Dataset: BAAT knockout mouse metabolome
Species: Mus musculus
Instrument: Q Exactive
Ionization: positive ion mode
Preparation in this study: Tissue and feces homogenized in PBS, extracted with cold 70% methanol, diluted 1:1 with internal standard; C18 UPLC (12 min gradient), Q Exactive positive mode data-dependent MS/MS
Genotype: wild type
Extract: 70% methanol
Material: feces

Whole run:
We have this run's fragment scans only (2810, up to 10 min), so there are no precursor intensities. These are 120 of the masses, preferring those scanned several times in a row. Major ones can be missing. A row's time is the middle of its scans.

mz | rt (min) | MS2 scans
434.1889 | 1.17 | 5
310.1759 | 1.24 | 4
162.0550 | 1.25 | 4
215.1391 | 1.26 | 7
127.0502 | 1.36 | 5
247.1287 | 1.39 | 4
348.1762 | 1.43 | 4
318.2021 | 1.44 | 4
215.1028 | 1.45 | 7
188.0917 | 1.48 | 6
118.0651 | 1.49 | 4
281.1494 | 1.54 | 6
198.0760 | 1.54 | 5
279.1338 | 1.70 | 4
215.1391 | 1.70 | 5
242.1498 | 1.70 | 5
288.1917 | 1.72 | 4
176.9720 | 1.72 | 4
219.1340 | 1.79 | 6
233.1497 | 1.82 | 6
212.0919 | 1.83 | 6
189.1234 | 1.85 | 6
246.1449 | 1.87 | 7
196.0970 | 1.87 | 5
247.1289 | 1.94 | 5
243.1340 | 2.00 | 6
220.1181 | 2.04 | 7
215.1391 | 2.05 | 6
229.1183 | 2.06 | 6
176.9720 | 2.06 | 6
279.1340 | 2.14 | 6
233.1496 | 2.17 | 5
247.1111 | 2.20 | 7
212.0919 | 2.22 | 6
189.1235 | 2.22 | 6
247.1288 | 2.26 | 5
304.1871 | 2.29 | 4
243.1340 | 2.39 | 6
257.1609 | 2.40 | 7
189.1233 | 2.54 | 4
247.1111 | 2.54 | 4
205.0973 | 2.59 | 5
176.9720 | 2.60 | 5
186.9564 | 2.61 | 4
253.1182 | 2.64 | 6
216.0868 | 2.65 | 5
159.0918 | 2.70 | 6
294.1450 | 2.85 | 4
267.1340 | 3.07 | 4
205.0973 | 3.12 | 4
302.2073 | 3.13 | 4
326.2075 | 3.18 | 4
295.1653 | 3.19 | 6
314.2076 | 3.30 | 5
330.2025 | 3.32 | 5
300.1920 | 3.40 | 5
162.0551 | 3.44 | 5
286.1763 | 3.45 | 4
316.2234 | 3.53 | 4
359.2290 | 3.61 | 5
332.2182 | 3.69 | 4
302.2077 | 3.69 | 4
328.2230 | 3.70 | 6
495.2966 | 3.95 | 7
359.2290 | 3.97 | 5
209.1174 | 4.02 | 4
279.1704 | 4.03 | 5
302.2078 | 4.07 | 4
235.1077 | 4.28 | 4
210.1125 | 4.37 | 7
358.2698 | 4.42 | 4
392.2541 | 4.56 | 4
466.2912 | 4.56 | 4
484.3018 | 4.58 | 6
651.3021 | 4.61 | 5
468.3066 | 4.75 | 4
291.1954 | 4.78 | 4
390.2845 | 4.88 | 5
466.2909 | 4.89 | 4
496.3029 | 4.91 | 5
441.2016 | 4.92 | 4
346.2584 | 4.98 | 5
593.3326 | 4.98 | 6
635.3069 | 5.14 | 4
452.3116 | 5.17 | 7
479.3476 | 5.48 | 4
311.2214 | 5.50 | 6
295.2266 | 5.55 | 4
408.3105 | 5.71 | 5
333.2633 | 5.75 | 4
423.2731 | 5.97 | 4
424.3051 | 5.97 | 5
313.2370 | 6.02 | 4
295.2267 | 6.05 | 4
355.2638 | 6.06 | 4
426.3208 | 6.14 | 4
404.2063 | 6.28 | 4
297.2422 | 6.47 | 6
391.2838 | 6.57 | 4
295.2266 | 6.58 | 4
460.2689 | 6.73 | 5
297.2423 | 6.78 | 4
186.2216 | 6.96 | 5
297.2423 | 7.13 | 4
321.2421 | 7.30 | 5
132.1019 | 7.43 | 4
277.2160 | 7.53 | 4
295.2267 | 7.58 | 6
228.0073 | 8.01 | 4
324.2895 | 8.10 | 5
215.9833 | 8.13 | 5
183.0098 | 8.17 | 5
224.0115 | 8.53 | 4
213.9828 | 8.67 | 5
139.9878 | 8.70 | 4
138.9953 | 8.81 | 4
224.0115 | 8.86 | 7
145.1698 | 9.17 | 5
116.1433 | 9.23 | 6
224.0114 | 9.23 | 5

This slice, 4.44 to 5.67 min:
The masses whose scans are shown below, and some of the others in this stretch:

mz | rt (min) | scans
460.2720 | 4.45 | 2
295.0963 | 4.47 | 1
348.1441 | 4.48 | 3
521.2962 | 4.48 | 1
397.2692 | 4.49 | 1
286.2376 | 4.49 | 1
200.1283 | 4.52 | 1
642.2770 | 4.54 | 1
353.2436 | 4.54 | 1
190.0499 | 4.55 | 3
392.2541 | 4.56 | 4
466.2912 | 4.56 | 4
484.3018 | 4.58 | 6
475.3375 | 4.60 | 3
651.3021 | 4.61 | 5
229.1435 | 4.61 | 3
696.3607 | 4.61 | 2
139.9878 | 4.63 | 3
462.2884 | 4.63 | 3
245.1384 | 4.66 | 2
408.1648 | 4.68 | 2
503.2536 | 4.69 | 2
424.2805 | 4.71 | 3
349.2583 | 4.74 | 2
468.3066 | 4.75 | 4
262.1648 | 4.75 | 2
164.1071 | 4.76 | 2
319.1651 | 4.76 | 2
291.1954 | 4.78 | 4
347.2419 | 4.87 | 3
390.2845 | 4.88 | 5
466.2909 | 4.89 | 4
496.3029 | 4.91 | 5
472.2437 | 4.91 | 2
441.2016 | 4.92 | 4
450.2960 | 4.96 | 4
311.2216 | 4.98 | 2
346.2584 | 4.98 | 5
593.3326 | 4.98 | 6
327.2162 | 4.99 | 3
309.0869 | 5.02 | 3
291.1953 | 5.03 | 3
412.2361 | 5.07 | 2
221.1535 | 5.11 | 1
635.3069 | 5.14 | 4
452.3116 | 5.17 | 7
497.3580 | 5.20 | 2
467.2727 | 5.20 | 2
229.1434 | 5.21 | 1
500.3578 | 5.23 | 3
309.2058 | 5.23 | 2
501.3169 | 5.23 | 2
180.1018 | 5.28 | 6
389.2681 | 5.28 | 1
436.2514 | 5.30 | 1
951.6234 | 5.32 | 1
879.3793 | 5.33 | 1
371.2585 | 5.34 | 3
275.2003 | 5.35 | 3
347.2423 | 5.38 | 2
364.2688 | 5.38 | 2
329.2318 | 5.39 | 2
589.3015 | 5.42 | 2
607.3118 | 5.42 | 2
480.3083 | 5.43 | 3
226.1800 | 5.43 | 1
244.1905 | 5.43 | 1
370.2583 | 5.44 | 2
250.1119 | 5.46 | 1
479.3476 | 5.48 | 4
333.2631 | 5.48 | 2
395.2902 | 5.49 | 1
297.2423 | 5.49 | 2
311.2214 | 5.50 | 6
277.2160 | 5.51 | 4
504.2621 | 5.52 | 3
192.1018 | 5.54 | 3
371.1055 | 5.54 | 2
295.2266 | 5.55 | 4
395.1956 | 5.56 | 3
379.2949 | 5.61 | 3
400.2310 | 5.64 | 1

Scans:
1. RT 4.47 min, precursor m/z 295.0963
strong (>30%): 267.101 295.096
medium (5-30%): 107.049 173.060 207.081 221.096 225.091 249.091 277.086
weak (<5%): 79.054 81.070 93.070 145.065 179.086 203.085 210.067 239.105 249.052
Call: Composition C18H15O4+; not identified further.

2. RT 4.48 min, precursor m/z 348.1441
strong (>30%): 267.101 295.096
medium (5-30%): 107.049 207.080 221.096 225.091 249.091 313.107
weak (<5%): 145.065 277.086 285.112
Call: Composition C18H22NO6+; not identified further.

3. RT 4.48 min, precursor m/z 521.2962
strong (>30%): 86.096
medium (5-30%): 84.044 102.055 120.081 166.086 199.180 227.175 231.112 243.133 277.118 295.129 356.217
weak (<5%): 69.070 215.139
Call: Ion C26H41N4O7+, likely [M+H]+ of C26H40N4O7; structure open.
Chance of each structure for C26H40N4O7 [M+H]+: CCC(C)C(N)C(=O)NC(C(=O)NC(CCC(=O)O)C(=O)NC(Cc1ccccc1)C(=O)O)C(C)CC (in silico), p=11%; CCC(C)C(N)C(=O)NC(CC(C)C)C(=O)NC(CCC(=O)O)C(=O)NC(Cc1ccccc1)C(=O)O (in silico), p=4%; CCC(C)C(NC(=O)C(N)CC(C)C)C(=O)NC(CCC(=O)O)C(=O)NC(Cc1ccccc1)C(=O)O (in silico), p=4%; something else, p=81%

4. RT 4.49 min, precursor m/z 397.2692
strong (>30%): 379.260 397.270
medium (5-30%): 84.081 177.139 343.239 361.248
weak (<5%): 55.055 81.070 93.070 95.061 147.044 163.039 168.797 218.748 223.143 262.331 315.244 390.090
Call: Composition C21H37N2O5+; not identified further. Possibly formed in the source.

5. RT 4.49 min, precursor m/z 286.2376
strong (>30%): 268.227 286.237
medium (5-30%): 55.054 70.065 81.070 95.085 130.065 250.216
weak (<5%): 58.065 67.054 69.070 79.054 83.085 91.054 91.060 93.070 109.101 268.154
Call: Ion C16H32NO3+, likely [M+H]+ of C16H31NO3; structure open.
Chance of each structure for C16H31NO3 [M+H]+: CC1NC(CCCCCCCCCC(=O)O)CCC1O (in silico), p=19%; something else, p=81%

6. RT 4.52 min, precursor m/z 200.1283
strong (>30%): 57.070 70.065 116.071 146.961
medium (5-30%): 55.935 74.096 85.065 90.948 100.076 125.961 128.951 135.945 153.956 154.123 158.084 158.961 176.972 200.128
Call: Ion C10H18NO3+, likely [M+H]+ of C10H17NO3; structure open.
Chance of each structure for C10H17NO3 [M+H]+: 1-(3-methylbutanoyl)pyrrolidine-2-carboxylic acid, CC(C)CC(=O)N1CCCC1C(=O)O, p=23%; 1-(2-methylbutanoyl)pyrrolidine-2-carboxylic acid, CCC(C)C(=O)N1CCCC1C(=O)O, p=5%; 1-pentanoylpyrrolidine-2-carboxylic acid, CCCCC(=O)N1CCCC1C(=O)O (in silico), p=3%; something else, p=69%

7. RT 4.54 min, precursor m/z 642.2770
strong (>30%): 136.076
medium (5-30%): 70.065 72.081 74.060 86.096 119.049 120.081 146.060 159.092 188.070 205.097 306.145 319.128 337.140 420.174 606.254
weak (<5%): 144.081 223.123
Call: Ion C31H40N5O10+, likely [M+H]+ of C31H39N5O10; structure open.
Chance of each structure for C31H39N5O10 [M+H]+: CC(O)C(=O)NC(C(=O)NC(Cc1ccc(O)cc1)C(=O)NC(C(=O)NC(Cc1c[nH]c2ccccc12)C(=O)O)C(C)O)C(C)O (in silico), p=21%; something else, p=79%

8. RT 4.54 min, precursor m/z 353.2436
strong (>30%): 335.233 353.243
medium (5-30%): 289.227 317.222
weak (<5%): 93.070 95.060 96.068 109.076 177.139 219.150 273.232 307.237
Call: Ion C19H33N2O4+, likely [M+H]+ of C19H32N2O4; structure open.

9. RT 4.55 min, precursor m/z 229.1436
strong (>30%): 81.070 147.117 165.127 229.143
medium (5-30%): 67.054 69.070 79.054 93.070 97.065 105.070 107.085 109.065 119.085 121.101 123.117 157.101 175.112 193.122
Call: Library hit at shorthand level: FA 12:2;O2 | C12H20O4 | [M+H]+. Only the carbons, unsaturation and extra oxygens of the chain are known.

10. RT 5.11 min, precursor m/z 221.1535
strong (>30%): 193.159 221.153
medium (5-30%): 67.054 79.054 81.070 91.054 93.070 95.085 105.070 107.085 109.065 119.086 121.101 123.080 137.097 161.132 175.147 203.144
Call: Composition C14H21O2+; not identified further.

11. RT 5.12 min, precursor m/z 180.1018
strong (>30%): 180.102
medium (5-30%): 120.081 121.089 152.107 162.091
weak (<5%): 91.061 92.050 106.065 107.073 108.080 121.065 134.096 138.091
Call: Composition C10H14NO2+; not identified further. Likely class: Pyridines and derivatives. Possibly formed in the source.

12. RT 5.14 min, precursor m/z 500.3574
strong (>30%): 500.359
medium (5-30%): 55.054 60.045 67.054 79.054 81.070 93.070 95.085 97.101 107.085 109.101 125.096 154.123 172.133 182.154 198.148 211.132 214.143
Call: Ion formula probably C27H50NO7+.

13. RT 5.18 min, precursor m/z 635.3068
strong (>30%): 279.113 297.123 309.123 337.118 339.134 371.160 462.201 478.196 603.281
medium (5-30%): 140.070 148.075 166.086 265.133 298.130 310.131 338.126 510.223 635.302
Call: Ion C34H43N4O8+, likely [M+H]+ of C34H42N4O8; structure open.
Chance of each structure for C34H42N4O8 [M+H]+: CCC1=C(C)C(=O)NC1Cc1[nH]c2c(c1C)C(=O)C(C(=O)OC)C2c1[nH]c(CC2NC(=O)C(CCO)=C2C)c(C)c1CCC(=O)O (in silico), p=7%; C=CC1=C(C)C(Cc2[nH]c(C3c4[nH]c(CC5NC(=O)C(C)C5CCO)c(C)c4C(=O)C3C(=O)OC)c(CCC(=O)O)c2C)NC1=O (in silico), p=3%; something else, p=90%

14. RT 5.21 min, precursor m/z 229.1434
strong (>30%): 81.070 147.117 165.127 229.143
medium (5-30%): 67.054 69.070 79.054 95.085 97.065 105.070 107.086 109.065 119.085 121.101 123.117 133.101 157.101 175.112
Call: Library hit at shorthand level: FA 12:2;O2 | C12H20O4 | [M+H]+. The places of the oxygens and of any double bond are not determined.

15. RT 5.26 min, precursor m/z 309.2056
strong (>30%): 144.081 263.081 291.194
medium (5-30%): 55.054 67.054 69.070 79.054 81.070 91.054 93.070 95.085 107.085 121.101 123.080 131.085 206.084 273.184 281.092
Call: Composition C18H29O4+; not identified further. This scan alone may not settle the call.

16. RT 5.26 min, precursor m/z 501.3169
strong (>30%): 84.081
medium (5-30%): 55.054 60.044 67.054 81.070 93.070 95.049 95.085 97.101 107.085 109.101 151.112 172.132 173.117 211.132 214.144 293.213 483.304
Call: Ion C25H45N2O8+, likely [M+H]+ of C25H44N2O8; structure open.

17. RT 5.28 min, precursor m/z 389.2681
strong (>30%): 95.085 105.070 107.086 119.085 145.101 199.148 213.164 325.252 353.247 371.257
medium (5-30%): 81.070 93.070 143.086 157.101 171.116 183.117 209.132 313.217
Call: Composition C24H37O4+; not identified further.

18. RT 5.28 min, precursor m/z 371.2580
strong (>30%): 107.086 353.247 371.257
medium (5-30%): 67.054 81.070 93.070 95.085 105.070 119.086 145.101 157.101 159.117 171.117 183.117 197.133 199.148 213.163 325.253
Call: Composition C24H35O3+; not identified further.

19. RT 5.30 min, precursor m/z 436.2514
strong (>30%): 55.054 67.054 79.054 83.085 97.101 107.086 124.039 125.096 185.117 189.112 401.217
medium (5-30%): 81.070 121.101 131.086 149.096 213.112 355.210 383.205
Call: Composition C20H38NO9+; not identified further.

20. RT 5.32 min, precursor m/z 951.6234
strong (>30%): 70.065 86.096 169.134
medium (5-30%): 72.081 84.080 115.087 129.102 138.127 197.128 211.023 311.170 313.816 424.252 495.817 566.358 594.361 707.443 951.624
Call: Small ions: 169.134 C9H17N2O+, 86.096 C5H12N+, 84.080 C5H10N+, 72.081 C4H10N+, 70.065 C4H8N+. Possible markers: 86.096 (leucine or isoleucine immonium), 70.065 (proline immonium).

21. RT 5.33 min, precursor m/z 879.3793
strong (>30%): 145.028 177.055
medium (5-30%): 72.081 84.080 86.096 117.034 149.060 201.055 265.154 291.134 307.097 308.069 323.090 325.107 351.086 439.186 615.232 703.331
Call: Ion C48H55N4O12+, likely [M+H]+ of C48H54N4O12; structure open.
Chance of each structure for C48H54N4O12 [M+H]+: COc1cc(C=CC(=O)NCCCCNC(=O)C=Cc2cc(OC)c3c(c2)C(C(=O)NCCCCNC(=O)C=Cc2ccc(O)c(OC)c2)C(c2ccc(O)c(OC)c2)O3)ccc1O (in silico), p=14%; something else, p=86%

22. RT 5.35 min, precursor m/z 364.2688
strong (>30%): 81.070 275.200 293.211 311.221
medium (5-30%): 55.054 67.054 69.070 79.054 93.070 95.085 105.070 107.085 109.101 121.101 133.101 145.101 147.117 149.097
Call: Ion C18H38NO6+, likely [M+NH4]+ of C18H34O6; structure open. Likely class: Fatty Acyls.
Chance of each structure for C18H34O6 [M+NH4]+: Phloionic acid, O=C(O)CCCCCCCC(O)C(O)CCCCCCCC(=O)O, p=46%; something else, p=54%

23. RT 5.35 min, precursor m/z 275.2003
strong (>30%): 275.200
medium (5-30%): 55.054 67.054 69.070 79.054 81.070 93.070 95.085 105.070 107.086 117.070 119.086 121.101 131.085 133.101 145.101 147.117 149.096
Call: Composition C18H27O2+; not identified further. Possibly formed in the source.

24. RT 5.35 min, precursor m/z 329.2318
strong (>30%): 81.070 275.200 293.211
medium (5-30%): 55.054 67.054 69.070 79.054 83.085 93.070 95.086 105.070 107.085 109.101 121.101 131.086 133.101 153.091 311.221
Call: Comes out with scan 22, and the two masses fit one molecule, C18H34O6, as [M+NH4]+ there and [M+H-H2O]+ here. So this ion is probably C18H33O5+.

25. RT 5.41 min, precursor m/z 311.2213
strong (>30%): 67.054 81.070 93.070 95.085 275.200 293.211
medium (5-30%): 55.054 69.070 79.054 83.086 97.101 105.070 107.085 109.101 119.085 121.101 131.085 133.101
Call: Composition C18H31O4+; not identified further.

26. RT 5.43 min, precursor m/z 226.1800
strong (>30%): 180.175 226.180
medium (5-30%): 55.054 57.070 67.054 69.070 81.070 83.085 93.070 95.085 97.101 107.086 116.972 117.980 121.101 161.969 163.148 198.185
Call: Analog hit: FA 13:1;O2 | [M+H-H2O]+ | delta -0.9840 | +HN -O. That gives C13H24NO2+. Most simply O replaced by NH (such as acid to amide), position undetermined. Treat the relationship as a lead only.

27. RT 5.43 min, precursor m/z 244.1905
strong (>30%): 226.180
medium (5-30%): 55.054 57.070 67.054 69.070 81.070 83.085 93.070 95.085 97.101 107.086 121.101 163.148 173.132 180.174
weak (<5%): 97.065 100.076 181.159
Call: Ion C13H26NO3+, likely [M+H]+ of C13H25NO3; structure open.
Chance of each structure for C13H25NO3 [M+H]+: 13-amino-13-oxotridecanoic acid, NC(=O)CCCCCCCCCCCC(=O)O (in silico), p=21%; something else, p=79%

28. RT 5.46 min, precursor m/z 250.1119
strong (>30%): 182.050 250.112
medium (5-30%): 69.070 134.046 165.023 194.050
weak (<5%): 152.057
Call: Ion C11H16N5S+, likely [M+H]+ of C11H15N5S; structure open.
Chance of each structure for C11H15N5S [M+H]+: N-(3-methylbut-2-enyl)-2-methylsulfanyl-7H-purin-6-amine, CSc1nc(NCC=C(C)C)c2[nH]cnc2n1, p=34%; something else, p=66%

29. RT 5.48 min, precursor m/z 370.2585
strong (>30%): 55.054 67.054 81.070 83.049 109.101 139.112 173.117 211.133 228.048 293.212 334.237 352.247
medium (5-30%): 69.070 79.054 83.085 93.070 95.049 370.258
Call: Composition C20H36NO5+; not identified further.

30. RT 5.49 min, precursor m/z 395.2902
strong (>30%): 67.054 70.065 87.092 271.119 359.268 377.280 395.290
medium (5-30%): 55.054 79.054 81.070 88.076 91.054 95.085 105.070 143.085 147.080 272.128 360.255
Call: Composition C22H39N2O4+; not identified further.

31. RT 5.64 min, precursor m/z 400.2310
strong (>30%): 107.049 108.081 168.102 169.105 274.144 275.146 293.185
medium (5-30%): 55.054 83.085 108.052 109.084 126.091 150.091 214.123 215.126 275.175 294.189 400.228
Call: Ion formula probably C23H31N2O4+. The selected precursor is its M+1 isotope peak.

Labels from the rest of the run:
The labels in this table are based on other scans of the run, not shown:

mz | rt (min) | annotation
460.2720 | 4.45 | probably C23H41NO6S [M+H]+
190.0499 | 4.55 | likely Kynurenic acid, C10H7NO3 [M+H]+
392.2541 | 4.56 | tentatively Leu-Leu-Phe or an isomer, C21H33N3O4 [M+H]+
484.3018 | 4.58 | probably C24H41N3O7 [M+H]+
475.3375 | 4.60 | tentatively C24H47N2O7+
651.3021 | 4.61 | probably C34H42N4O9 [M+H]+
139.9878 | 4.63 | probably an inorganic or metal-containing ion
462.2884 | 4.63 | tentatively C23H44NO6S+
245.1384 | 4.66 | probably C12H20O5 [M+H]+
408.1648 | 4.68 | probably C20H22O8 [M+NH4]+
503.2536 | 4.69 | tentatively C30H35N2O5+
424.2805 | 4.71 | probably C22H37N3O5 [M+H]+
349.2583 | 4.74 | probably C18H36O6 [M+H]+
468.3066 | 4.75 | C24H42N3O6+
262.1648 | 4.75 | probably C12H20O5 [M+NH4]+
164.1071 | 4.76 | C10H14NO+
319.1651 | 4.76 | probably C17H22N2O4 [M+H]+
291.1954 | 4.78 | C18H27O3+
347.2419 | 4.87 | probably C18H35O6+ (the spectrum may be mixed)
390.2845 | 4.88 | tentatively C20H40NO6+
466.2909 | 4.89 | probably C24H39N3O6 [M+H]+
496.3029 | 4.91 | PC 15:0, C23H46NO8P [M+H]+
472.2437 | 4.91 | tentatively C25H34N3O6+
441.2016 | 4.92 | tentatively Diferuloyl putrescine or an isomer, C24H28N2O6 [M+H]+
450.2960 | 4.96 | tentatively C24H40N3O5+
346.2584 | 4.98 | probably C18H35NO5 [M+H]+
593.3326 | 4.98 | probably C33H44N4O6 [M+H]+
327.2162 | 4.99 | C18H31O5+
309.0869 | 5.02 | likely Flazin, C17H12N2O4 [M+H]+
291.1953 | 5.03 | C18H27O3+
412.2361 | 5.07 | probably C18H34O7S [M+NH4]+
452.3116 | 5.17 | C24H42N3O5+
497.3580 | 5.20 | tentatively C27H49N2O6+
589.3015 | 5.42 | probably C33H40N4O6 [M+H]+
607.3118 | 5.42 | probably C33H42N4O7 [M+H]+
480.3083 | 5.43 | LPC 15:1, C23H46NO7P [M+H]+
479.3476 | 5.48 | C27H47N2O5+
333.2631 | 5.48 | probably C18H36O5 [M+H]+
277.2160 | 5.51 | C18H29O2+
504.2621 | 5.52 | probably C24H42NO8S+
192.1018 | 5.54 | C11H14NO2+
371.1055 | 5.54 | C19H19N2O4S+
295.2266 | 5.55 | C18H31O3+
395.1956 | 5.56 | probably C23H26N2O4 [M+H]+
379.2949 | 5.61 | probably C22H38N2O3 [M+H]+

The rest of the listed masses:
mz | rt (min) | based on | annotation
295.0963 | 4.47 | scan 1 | C18H15O4+
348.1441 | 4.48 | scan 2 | C18H22NO6+
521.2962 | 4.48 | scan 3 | probably C26H40N4O7 [M+H]+
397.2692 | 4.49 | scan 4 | C21H37N2O5+
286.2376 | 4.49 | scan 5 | probably C16H31NO3 [M+H]+
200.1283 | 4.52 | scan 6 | probably C10H17NO3 [M+H]+
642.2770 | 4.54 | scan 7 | probably C31H39N5O10 [M+H]+
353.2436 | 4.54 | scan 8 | probably C19H32N2O4 [M+H]+
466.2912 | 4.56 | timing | probably [M+H-H2O]+ of the molecule that gives 484.3018 (C24H41N3O7)
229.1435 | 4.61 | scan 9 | putatively FA 12:2;O2, C12H20O4 [M+H]+
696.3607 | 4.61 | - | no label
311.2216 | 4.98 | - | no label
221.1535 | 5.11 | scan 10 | C14H21O2+
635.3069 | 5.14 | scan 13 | probably C34H42N4O8 [M+H]+
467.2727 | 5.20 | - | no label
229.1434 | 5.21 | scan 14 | putatively FA 12:2;O2, C12H20O4 [M+H]+
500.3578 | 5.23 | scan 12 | tentatively C27H50NO7+
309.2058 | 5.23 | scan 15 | probably C18H29O4+
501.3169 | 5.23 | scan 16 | probably C25H44N2O8 [M+H]+
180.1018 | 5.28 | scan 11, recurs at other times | C10H14NO2+ (perhaps background, or a peak's tail)
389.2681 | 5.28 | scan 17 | C24H37O4+
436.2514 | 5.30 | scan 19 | C20H38NO9+
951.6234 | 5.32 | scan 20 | no label
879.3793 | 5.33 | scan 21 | probably C48H54N4O12 [M+H]+
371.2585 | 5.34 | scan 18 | C24H35O3+
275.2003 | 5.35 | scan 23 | C18H27O2+
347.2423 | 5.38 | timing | probably [M+H]+ of the molecule that gives 364.2688 (C18H34O6)
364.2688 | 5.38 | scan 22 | probably C18H34O6 [M+NH4]+
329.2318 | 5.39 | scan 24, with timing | probably [M+H-H2O]+ of the molecule that gives 364.2688 (C18H34O6)
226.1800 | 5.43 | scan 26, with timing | probably [M+H-H2O]+ of the molecule that gives 244.1905 (C13H25NO3)
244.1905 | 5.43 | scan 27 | probably C13H25NO3 [M+H]+
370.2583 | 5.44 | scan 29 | C20H36NO5+
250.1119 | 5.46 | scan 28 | probably C11H15N5S [M+H]+
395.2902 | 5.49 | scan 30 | C22H39N2O4+
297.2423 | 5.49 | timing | probably [M+H-2H2O]+ of the molecule that gives 333.2631 (C18H36O5)
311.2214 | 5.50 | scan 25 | C18H31O4+
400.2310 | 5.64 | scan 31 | perhaps an isotope peak of C23H31N2O4+

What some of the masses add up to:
- At 4.58 min, 2 masses probably come from one molecule, C24H41N3O7: 484.3018 [M+H]+ and 466.2912 [M+H-H2O]+.
- At 5.38 min, 3 masses probably come from one molecule, C18H34O6: 364.2688 [M+NH4]+, 347.2423 [M+H]+ and 329.2318 [M+H-H2O]+.
- At 5.43 min, 2 masses probably come from one molecule, C13H25NO3: 244.1905 [M+H]+ and 226.1800 [M+H-H2O]+.
- At 5.48 min, 2 masses probably come from one molecule, C18H36O5: 333.2631 [M+H]+ and 297.2423 [M+H-2H2O]+.